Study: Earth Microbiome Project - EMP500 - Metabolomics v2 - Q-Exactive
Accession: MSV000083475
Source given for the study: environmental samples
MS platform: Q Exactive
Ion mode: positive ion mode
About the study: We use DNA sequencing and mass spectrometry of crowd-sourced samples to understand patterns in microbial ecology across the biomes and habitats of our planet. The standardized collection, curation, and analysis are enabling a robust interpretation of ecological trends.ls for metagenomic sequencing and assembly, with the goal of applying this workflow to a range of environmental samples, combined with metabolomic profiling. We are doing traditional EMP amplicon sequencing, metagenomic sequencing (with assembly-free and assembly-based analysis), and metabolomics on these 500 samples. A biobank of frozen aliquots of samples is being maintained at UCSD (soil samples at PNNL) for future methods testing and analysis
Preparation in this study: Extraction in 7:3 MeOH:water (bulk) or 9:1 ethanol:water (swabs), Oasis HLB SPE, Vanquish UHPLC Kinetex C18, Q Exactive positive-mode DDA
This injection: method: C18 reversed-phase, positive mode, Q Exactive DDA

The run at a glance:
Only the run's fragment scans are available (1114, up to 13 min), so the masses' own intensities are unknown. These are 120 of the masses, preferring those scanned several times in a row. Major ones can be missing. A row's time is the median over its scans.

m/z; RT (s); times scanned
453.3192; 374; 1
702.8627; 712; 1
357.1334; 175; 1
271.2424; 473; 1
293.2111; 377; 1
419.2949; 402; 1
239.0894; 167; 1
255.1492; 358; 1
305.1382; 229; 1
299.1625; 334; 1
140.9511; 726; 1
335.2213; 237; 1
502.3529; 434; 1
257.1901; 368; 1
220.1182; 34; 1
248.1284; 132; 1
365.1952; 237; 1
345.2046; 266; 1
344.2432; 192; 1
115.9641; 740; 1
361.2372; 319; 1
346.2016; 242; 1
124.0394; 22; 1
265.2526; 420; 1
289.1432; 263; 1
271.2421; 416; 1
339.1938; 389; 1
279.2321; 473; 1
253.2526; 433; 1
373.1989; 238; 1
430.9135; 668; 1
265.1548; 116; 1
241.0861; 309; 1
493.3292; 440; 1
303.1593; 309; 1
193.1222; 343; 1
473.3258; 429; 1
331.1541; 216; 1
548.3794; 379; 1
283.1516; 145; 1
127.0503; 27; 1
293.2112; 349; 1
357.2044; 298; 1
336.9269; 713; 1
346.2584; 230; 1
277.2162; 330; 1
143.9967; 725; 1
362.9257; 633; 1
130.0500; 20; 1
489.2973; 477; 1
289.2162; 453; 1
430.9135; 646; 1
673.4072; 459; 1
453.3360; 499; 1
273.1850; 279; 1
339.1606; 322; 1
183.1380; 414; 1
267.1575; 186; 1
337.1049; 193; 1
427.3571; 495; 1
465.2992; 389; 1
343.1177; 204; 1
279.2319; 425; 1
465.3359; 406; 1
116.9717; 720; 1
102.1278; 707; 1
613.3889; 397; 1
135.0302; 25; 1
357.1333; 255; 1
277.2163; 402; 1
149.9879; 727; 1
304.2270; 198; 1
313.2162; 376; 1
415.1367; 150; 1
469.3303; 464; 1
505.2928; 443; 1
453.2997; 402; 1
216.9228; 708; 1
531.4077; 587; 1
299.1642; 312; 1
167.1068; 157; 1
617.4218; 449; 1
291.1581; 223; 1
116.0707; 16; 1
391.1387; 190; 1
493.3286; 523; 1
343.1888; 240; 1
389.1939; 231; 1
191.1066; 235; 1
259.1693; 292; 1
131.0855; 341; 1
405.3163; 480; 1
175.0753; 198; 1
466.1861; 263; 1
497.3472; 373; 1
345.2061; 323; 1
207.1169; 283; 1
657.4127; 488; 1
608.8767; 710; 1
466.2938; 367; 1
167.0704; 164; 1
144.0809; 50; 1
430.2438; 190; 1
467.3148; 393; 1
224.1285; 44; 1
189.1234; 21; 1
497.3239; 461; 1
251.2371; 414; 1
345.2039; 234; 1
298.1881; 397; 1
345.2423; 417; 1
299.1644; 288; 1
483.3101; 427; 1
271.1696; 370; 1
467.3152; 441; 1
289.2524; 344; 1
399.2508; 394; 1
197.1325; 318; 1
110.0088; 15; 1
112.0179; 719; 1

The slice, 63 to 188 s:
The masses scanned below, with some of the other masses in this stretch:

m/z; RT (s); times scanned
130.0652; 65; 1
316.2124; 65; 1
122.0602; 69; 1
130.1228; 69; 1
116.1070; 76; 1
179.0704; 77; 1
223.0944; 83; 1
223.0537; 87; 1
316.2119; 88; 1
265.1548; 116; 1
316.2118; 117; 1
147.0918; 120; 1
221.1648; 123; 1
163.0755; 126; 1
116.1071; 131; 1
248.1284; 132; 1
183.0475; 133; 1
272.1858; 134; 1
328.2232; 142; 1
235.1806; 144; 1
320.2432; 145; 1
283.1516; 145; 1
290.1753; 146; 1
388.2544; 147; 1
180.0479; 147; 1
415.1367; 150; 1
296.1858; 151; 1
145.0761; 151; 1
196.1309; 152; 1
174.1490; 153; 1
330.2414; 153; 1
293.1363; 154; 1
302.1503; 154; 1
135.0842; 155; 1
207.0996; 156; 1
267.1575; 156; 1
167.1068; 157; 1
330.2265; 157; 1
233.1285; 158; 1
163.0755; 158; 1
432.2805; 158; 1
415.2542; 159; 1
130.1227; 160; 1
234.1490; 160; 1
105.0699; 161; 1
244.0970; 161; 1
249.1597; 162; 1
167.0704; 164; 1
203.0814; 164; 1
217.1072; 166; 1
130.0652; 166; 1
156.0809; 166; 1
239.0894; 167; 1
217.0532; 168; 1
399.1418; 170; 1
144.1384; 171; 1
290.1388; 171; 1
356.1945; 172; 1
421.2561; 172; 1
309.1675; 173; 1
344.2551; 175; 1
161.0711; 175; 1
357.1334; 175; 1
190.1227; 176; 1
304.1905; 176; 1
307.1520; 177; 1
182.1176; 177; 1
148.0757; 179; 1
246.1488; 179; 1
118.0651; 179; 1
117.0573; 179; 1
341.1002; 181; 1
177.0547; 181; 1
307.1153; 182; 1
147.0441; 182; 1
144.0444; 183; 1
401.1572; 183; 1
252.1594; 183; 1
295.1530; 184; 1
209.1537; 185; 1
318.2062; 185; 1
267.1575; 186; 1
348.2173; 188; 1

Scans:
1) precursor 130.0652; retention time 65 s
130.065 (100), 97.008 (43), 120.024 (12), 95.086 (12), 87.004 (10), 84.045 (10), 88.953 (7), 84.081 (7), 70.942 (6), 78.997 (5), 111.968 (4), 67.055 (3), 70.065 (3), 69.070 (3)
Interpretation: Composition C9H8N+; not identified further. This scan alone may not settle the call.

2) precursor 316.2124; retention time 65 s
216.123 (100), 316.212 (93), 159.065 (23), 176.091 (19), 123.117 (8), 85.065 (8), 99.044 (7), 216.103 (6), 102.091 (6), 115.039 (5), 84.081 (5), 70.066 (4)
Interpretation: Tentatively COC(=O)CCC(=O)OCCN1C(C)(C)CC(O)CC1(C)C (C16H29NO5, [M+H]+). Estimated probability 0.65.
Candidates for C16H29NO5 [M+H]+, with the chance of each: 65% COC(=O)CCC(=O)OCCN1C(C)(C)CC(O)CC1(C)C; 6% C=C(CC(=O)OC)OOCCN1C(C)(C)CC(O)CC1(C)C; 3% COC(=O)CCC(=O)OCCN1C(C)(C)CCC(O)C1(C)C; 26% other
Annotated peaks: 70.066 C4H8N+; 84.081 C5H10N+; 85.065 C5H9O+; 99.044 C5H7O2+; 102.091 C5H12NO+; 115.039 C5H7O3+; 123.117 C9H15+ (loss of C7H15NO5); 159.065 C7H11O4+ (loss of C9H19NO); 176.091 C7H14NO4+ (loss of C9H16O); 216.123 C10H18NO4+ (loss of C6H12O); 316.212 precursor

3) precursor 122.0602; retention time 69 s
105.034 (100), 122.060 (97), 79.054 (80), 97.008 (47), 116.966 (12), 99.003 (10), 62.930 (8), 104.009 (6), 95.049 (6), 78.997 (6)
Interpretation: Composition C7H8NO+; not identified further. Estimated probability 1.00. Likely class: Benzene and substituted derivatives.
Annotated peaks: 79.054 C6H7+ (loss of HNCO); 95.049 C6H7O+ (loss of HCN); 105.034 C7H5O+ (loss of NH3); 122.060 precursor

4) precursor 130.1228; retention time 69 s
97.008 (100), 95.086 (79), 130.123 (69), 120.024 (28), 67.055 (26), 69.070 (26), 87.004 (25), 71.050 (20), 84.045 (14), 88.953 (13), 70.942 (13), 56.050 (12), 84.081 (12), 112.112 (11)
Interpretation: Composition C7H16NO+; not identified further. Estimated probability 0.99.
Annotated peaks: 56.050 C3H6N+ (loss of C4H10O); 67.055 C5H7+; 69.070 C5H9+ (loss of C2H7NO); 71.050 C4H7O+ (loss of C3H9N); 84.081 C5H10N+ (loss of C2H6O); 95.086 C7H11+ (loss of H2O + NH3); 112.112 C7H14N+ (loss of H2O); 130.123 precursor

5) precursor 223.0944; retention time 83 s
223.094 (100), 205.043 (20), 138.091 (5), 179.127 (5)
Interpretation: Tentative composition C10H16NaO4+. This scan alone may not settle the call.

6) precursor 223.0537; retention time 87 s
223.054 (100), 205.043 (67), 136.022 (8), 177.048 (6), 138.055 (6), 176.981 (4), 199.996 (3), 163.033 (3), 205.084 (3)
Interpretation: Composition C10H11N2O2S+; not identified further. Estimated probability 0.98.
Annotated peaks: 136.022 C7H6NS+ (loss of C3H5NO2); 138.055 C7H8NO2+ (loss of C3H3NS); 163.033 C8H7N2S+ (loss of C2H4O2); 177.048 C9H9N2S+ (loss of CH2O2); 205.043 C10H9N2OS+ (loss of H2O); 223.054 precursor

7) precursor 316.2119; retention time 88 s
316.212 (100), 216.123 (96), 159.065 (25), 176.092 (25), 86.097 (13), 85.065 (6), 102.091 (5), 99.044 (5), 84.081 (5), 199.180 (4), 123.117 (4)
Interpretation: Tentatively COC(=O)CCC(=O)OCCN1C(C)(C)CC(O)CC1(C)C (C16H29NO5, [M+H]+). Estimated probability 0.65.
Candidates for C16H29NO5 [M+H]+, with the chance of each: 65% COC(=O)CCC(=O)OCCN1C(C)(C)CC(O)CC1(C)C; 6% C=C(CC(=O)OC)OOCCN1C(C)(C)CC(O)CC1(C)C; 3% COC(=O)CCC(=O)OCCN1C(C)(C)CCC(O)C1(C)C; 26% other
Annotated peaks: 84.081 C5H10N+; 85.065 C5H9O+; 86.097 C5H12N+; 99.044 C5H7O2+; 102.091 C5H12NO+; 123.117 C9H15+ (loss of C7H15NO5); 159.065 C7H11O4+ (loss of C9H19NO); 176.092 C7H14NO4+ (loss of C9H16O); 216.123 C10H18NO4+ (loss of C6H12O); 316.212 precursor

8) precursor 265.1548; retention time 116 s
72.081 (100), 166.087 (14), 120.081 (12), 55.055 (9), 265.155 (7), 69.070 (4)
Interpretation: Likely Valylphenylalanine, CC(C)C(N)C(=O)NC(Cc1ccccc1)C(=O)O or a close isomer (C14H20N2O3, [M+H]+). Estimated probability 0.76. Likely class: Carboxylic acids and derivatives.
Annotated peaks: 55.055 C4H7+; 69.070 C5H9+ (loss of C9H12N2O3); 72.081 C4H10N+ (loss of C10H11NO3); 120.081 C8H10N+ (loss of C6H11NO3); 166.087 C9H12NO2+ (loss of C5H9NO); 265.155 precursor

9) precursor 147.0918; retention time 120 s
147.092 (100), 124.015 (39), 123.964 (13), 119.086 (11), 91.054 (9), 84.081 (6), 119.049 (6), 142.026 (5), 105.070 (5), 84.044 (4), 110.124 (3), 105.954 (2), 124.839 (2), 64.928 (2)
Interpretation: Composition C9H11N2+; not identified further. This scan alone may not settle the call.

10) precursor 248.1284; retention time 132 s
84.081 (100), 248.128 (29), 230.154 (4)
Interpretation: C14H18NO3+; most likely C14H17NO3 as [M+H]+. No structure assigned. Estimated probability 0.79.
Annotated peaks: 84.081 C5H10N+ (loss of C9H8O3); 248.128 precursor

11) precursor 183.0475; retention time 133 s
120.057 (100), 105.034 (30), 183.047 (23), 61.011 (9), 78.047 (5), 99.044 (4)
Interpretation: Composition C9H11O2S+; not identified further. Estimated probability 0.97.
Annotated peaks: 61.011 C2H5S+ (loss of C7H6O2); 99.044 C5H7O2+ (loss of C4H4S); 105.034 C7H5O+ (loss of C2H6OS); 120.057 C8H8O+•; 183.047 precursor

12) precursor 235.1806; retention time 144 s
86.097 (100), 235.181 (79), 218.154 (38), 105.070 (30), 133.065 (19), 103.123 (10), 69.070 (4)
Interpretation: C14H23N2O+; most likely C14H22N2O as [M+H]+. No structure assigned. Estimated probability 0.96.
Candidates for C14H22N2O [M+H]+, with the chance of each: 13% N-(5-aminopentyl)-3-phenylpropanamide, NCCCCCNC(=O)CCc1ccccc1 (in silico); 4% N-(5-aminopentyl)-2-(4-methylphenyl)acetamide, Cc1ccc(CC(=O)NCCCCCN)cc1; 83% other
Annotated peaks: 69.070 C5H9+ (loss of C9H14N2O); 86.097 C5H12N+ (loss of C9H11NO); 103.123 C5H15N2+ (loss of C9H8O); 105.070 C8H9+ (loss of C6H14N2O); 133.065 C9H9O+ (loss of C5H14N2); 218.154 C14H20NO+ (loss of NH3); 235.181 precursor

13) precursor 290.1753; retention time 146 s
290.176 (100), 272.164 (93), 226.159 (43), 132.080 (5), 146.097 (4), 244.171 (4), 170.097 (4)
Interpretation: Composition C17H24NO3+; not identified further. Estimated probability 1.00.
Annotated peaks: 132.080 C9H10N+ (loss of C8H14O3); 146.097 C10H12N+ (loss of C7H12O3); 170.097 C12H12N+ (loss of C5H12O3); 226.159 C16H20N+ (loss of CH2O2 + H2O); 244.171 C16H22NO+ (loss of CH2O2); 272.164 C17H22NO2+ (loss of H2O); 290.176 precursor

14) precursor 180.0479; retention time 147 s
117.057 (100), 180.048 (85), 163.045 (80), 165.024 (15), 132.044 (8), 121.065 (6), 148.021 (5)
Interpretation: C9H10NOS+; most likely C9H9NOS as [M+H]+. No structure assigned. Estimated probability 0.99. Likely class: Indoles and derivatives.
Candidates for C9H9NOS [M+H]+, with the chance of each: 20% 3-methylsulfinyl-1H-indole, CS(=O)c1c[nH]c2ccccc12; 80% other
Annotated peaks: 117.057 C8H7N+•; 121.065 C8H9O+ (loss of CHNS); 132.044 C8H6NO+ (loss of CH4S); 148.021 C8H6NS+ (loss of CH4O); 163.045 C9H9NS+•; 165.024 C8H7NOS+•; 180.048 precursor

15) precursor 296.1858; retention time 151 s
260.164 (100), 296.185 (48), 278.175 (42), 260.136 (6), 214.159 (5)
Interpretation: C16H26NO4+; most likely C16H25NO4 as [M+H]+. No structure assigned. Estimated probability 0.79.
Candidates for C16H25NO4 [M+H]+, with the chance of each: 17% Serratanidine, CC1(O)CC(O)C23CCCN4CCCC42C(=O)CC3C1O; 11% CC1CC(=O)C23CCCN4CCCC2(O)C4(O)CC3C1O; 6% CC1CC23N4CCCC2(O)C(=O)CC(C1O)C3(O)CCC4; 66% other
Annotated peaks: 214.159 C15H20N+; 260.164 C16H22NO2+ (loss of 2 H2O); 278.175 C16H24NO3+ (loss of H2O); 296.185 precursor

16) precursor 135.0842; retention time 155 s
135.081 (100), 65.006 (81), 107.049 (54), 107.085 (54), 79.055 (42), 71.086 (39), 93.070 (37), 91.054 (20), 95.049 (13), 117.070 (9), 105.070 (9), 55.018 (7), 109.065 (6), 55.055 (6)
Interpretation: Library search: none. No formula scored well. By mass alone: 71.086 C5H11+.

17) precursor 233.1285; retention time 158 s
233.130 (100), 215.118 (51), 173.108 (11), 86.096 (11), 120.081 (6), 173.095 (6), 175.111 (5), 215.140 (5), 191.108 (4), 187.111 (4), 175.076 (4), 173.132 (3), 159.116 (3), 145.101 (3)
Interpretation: Composition C13H17N2O2+; not identified further. Estimated probability 0.99.
Annotated peaks: 86.096 C5H12N+ (loss of C8H5NO2); 120.081 C8H10N+ (loss of C5H7NO2); 173.108 C11H13N2+ (loss of C2H4O2); 175.076 C11H11O2+ (loss of C2H6N2); 175.111 C12H15O+ (loss of CH2N2O); 191.108 C12H15O2+ (loss of CH2N2); 215.118 C13H15N2O+ (loss of H2O); 233.130 precursor

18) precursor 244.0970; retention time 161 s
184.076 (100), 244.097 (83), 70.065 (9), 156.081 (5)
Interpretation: Formula C14H13NO3 ([M+H]+), rings plus double bonds: 9. No structure assigned.
Annotated peaks: 70.065 C4H8N+ (loss of C10H6O3); 156.081 C11H10N+ (loss of C3H4O3); 184.076 C12H10NO+ (loss of C2H4O2); 244.097 precursor

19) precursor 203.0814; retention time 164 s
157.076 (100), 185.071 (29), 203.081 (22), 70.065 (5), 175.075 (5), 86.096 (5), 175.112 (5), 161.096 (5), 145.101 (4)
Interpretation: Composition C11H11N2O2+; not identified further. Estimated probability 1.00.
Annotated peaks: 157.076 C10H9N2+ (loss of CH2O2); 185.071 C11H9N2O+ (loss of H2O); 203.081 precursor

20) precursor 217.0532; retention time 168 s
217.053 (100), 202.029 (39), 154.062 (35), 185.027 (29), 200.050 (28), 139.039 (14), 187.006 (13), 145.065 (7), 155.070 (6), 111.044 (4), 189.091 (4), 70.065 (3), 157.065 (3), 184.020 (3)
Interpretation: C9H13O4S+; most likely C9H12O4S as [M+H]+. No structure assigned. Estimated probability 0.95. Likely class: Phenols.
Annotated peaks: 111.044 C6H7O2+ (loss of C3H6O2S); 139.039 C7H7O3+ (loss of C2H6OS); 154.062 C8H10O3+•; 155.070 C8H11O3+ (loss of CH2OS); 185.027 C8H9O3S+ (loss of CH4O); 187.006 C7H7O4S+ (loss of C2H6); 200.050 C9H12O3S+•; 202.029 C8H10O4S+•; 217.053 precursor

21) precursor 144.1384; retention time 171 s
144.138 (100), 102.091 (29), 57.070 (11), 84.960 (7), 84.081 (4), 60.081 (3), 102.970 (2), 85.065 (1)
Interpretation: C8H18NO+; most likely C8H17NO as [M+H]+. No structure assigned. Estimated probability 0.96.
Candidates for C8H17NO [M+H]+, with the chance of each: 26% 3-methyl-N-propylbutanamide, CCCNC(=O)CC(C)C; 9% N-propylpentanamide, CCCCC(=O)NCCC; 65% other
Annotated peaks: 57.070 C4H9+ (loss of C4H9NO); 60.081 C3H10N+ (loss of C5H8O); 84.081 C5H10N+ (loss of C3H8O); 85.065 C5H9O+ (loss of C3H9N); 102.091 C5H12NO+ (loss of C3H6); 144.138 precursor

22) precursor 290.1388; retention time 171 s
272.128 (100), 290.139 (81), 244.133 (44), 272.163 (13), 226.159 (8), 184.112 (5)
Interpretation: C16H20NO4+; most likely C16H19NO4 as [M+H]+. No structure assigned. Estimated probability 0.88.
Candidates for C16H19NO4 [M+H]+, with the chance of each: 6% CC12CC34C5CCCN3C(=O)C=CC4(O)C1CC5OC2=O; 4% CCCCC1(O)C(=O)N(C)c2ccccc2C1=CC(=O)O; 4% 2-(1-butylindol-3-yl)butanedioic acid, CCCCn1cc(C(CC(=O)O)C(=O)O)c2ccccc21; 86% other
Annotated peaks: 184.112 C13H14N+ (loss of C3H6O4); 244.133 C15H18NO2+ (loss of CH2O2); 272.128 C16H18NO3+ (loss of H2O); 290.139 precursor

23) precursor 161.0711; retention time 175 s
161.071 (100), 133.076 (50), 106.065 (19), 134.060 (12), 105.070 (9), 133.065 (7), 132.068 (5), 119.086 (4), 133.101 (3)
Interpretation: C9H9N2O+; most likely C9H8N2O as [M+H]+. No structure assigned. Estimated probability 0.96.
Candidates for C9H8N2O [M+H]+, with the chance of each: 20% N-(1H-indol-3-yl)formamide, O=CNc1c[nH]c2ccccc12; 4% 4-(1,3-oxazol-5-yl)aniline, Nc1ccc(-c2cnco2)cc1; 76% other
Annotated peaks: 105.070 C8H9+ (loss of CN2O); 106.065 C7H8N+ (loss of C2HNO); 132.068 C8H8N2+•; 133.076 C8H9N2+ (loss of CO); 134.060 C8H8NO+ (loss of HCN); 161.071 precursor

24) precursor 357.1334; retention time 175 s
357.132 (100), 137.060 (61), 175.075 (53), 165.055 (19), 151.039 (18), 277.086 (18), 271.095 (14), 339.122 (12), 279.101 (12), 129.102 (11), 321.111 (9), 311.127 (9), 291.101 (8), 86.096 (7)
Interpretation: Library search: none. No formula scored well. Neutral losses: CH2O2 to 311.127. By mass alone: 137.060 C8H9O2+, 129.102 C6H13N2O+, 86.096 C5H12N+.

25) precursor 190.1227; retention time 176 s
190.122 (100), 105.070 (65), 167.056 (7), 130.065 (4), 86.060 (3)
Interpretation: Composition C12H16NO+; not identified further. Estimated probability 0.99.
Annotated peaks: 86.060 C4H8NO+ (loss of C8H8); 105.070 C8H9+ (loss of C4H7NO); 130.065 C9H8N+ (loss of C3H8O); 190.122 precursor

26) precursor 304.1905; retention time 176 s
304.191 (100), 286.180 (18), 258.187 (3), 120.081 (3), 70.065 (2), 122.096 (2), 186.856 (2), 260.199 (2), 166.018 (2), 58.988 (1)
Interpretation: Composition C18H26NO3+; not identified further. Estimated probability 0.90.
Annotated peaks: 70.065 C4H8N+; 120.081 C8H10N+ (loss of C10H16O3); 122.096 C8H12N+ (loss of C10H14O3); 286.180 C18H24NO2+ (loss of H2O); 304.191 precursor

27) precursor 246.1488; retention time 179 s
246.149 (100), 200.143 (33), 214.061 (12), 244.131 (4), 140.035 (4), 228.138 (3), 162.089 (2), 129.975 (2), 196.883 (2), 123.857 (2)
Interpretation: Composition C15H20NO2+; not identified further. Estimated probability 0.97.
Annotated peaks: 200.143 C14H18N+ (loss of CH2O2); 228.138 C15H18NO+ (loss of H2O); 246.149 precursor

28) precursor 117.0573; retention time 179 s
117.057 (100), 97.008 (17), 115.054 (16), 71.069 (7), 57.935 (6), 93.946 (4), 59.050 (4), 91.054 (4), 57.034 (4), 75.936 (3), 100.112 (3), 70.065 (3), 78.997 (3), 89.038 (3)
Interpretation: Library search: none. No formula scored well. By mass alone: 89.038 C7H5+.

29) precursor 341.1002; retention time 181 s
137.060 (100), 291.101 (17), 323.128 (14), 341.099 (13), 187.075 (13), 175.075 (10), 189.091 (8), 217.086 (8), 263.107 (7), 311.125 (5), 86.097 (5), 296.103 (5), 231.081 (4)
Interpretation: C17H18NaO6+; most likely C17H18O6 as [M+Na]+. No structure assigned. This ion alone may not settle the call. Estimated probability 0.84.
Annotated peaks: 137.060 C8H9O2+; 175.075 C11H11O2+ (loss of C6H7NaO4); 187.075 C12H11O2+ (loss of C5H7NaO4); 189.091 C12H13O2+ (loss of C5H5NaO4); 217.086 C13H13O3+ (loss of C4H5NaO3); 341.099 precursor

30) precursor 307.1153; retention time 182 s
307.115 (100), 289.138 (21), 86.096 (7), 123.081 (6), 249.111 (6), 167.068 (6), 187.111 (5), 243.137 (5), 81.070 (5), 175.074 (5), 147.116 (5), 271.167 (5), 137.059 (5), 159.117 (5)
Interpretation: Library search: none. No formula scored well. Neutral losses: C5H8O4 to 175.074. By mass alone: 123.081 C8H11O+, 86.096 C5H12N+, 81.070 C6H9+. Possible markers: 86.096 (leucine or isoleucine immonium).

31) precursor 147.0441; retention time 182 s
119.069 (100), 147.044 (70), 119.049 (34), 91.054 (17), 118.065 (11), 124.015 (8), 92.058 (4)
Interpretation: Composition C9H7O2+; not identified further.

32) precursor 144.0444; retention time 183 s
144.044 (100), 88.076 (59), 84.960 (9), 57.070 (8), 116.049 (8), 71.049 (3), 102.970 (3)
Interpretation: Composition C9H6NO+; not identified further.

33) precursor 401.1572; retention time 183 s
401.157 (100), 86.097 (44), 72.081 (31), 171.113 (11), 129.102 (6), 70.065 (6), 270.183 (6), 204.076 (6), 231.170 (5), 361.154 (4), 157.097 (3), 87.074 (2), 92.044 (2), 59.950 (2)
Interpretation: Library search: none. Tentative formulas, best first: C18H21N6O5+ 0.13. By mass alone: 129.102 C6H13N2O+, 86.097 C5H12N+, 72.081 C4H10N+, 70.065 C4H8N+. Possible markers: 86.097 (leucine or isoleucine immonium).

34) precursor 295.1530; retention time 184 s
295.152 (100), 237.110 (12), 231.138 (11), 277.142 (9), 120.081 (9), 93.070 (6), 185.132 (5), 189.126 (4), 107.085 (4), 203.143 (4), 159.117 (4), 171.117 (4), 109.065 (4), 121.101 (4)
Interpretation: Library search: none. No formula scored well. Neutral losses: H2O to 277.142, CH2O2 + H2O to 231.138. By mass alone: 120.081 C8H10N+, 109.065 C7H9O+, 107.085 C8H11+, 93.070 C7H9+. Possible markers: 120.081 (phenylalanine immonium).

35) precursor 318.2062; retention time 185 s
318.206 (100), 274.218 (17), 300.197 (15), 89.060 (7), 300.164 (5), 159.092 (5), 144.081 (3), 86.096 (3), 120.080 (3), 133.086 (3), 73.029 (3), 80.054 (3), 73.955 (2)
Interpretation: Composition C19H28NO3+; not identified further.

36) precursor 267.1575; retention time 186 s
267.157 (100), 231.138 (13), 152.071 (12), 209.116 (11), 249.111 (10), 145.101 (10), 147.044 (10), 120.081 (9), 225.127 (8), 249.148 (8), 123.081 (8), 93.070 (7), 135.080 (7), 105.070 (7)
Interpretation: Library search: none. No formula scored well. Neutral losses: H2O to 249.148. By mass alone: 135.080 C9H11O+, 123.081 C8H11O+, 120.081 C8H10N+, 105.070 C8H9+, 93.070 C7H9+. Possible markers: 120.081 (phenylalanine immonium).

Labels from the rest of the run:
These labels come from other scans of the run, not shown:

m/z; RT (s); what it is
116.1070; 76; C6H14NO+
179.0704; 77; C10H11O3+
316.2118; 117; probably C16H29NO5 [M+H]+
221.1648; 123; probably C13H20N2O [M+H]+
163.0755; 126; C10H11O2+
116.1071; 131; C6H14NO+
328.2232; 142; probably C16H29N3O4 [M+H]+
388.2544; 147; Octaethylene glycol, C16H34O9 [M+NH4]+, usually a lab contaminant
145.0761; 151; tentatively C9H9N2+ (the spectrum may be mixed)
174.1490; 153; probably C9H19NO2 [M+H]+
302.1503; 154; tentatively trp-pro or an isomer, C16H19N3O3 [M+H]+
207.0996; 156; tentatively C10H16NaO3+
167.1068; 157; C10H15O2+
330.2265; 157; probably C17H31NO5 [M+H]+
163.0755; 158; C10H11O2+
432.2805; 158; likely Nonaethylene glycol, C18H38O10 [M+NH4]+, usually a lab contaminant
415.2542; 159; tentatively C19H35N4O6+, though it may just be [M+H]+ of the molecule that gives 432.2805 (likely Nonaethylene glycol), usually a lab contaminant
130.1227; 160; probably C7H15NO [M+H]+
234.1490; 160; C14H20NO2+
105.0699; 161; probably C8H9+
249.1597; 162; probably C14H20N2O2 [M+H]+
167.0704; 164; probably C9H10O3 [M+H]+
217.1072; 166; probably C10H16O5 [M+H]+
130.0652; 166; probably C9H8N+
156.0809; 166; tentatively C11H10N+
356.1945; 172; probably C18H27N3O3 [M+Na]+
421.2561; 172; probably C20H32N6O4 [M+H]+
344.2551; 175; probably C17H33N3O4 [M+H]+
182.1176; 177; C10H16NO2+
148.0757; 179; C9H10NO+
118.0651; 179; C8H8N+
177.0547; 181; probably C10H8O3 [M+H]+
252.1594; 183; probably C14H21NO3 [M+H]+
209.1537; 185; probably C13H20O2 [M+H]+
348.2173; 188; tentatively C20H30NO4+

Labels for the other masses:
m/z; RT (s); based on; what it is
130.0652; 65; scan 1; probably C9H8N+
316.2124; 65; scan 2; tentatively COC(=O)CCC(=O)OCCN1C(C)(C)CC(O)CC1(C)C, C16H29NO5 [M+H]+, usually a lab contaminant
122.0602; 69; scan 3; C7H8NO+
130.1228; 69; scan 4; C7H16NO+
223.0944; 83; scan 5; tentatively C10H16NaO4+
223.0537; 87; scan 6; C10H11N2O2S+
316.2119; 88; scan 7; tentatively COC(=O)CCC(=O)OCCN1C(C)(C)CC(O)CC1(C)C, C16H29NO5 [M+H]+, usually a lab contaminant
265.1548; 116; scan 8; likely Valylphenylalanine or an isomer, C14H20N2O3 [M+H]+
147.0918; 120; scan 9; probably C9H11N2+
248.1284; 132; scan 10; probably C14H17NO3 [M+H]+
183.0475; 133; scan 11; C9H11O2S+
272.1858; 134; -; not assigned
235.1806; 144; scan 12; probably C14H22N2O [M+H]+
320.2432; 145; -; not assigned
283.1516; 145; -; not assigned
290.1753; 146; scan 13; C17H24NO3+
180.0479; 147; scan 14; probably C9H9NOS [M+H]+
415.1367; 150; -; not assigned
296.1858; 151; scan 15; probably C16H25NO4 [M+H]+
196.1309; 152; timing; probably [M+Na]+ of the molecule that gives 174.1490 (C9H19NO2)
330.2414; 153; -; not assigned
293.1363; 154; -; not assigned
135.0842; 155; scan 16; not assigned
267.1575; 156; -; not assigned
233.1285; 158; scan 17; C13H17N2O2+
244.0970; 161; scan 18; probably C14H13NO3 [M+H]+
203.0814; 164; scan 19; C11H11N2O2+
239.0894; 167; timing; probably [M+Na]+ of the molecule that gives 217.1072 (C10H16O5)
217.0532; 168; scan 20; probably C9H12O4S [M+H]+
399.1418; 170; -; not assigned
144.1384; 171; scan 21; probably C8H17NO [M+H]+
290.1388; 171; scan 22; probably C16H19NO4 [M+H]+
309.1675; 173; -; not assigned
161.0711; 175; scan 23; probably C9H8N2O [M+H]+
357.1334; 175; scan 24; not assigned
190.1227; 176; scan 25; C12H16NO+
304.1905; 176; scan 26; C18H26NO3+
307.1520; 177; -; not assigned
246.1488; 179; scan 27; C15H20NO2+
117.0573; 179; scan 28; not assigned
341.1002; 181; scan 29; probably C17H18O6 [M+Na]+
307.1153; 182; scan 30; not assigned
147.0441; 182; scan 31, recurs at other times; probably C9H7O2+ (perhaps background, or a peak's tail)
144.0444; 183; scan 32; probably C9H6NO+
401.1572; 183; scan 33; not assigned
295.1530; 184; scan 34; not assigned
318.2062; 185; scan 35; probably C19H28NO3+
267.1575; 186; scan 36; not assigned

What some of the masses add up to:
- At 153 s, 2 masses probably come from one molecule, C9H19NO2: 174.1490 [M+H]+ and 196.1309 [M+Na]+.
- At 166 s, 2 masses probably come from one molecule, C10H16O5: 217.1072 [M+H]+ and 239.0894 [M+Na]+.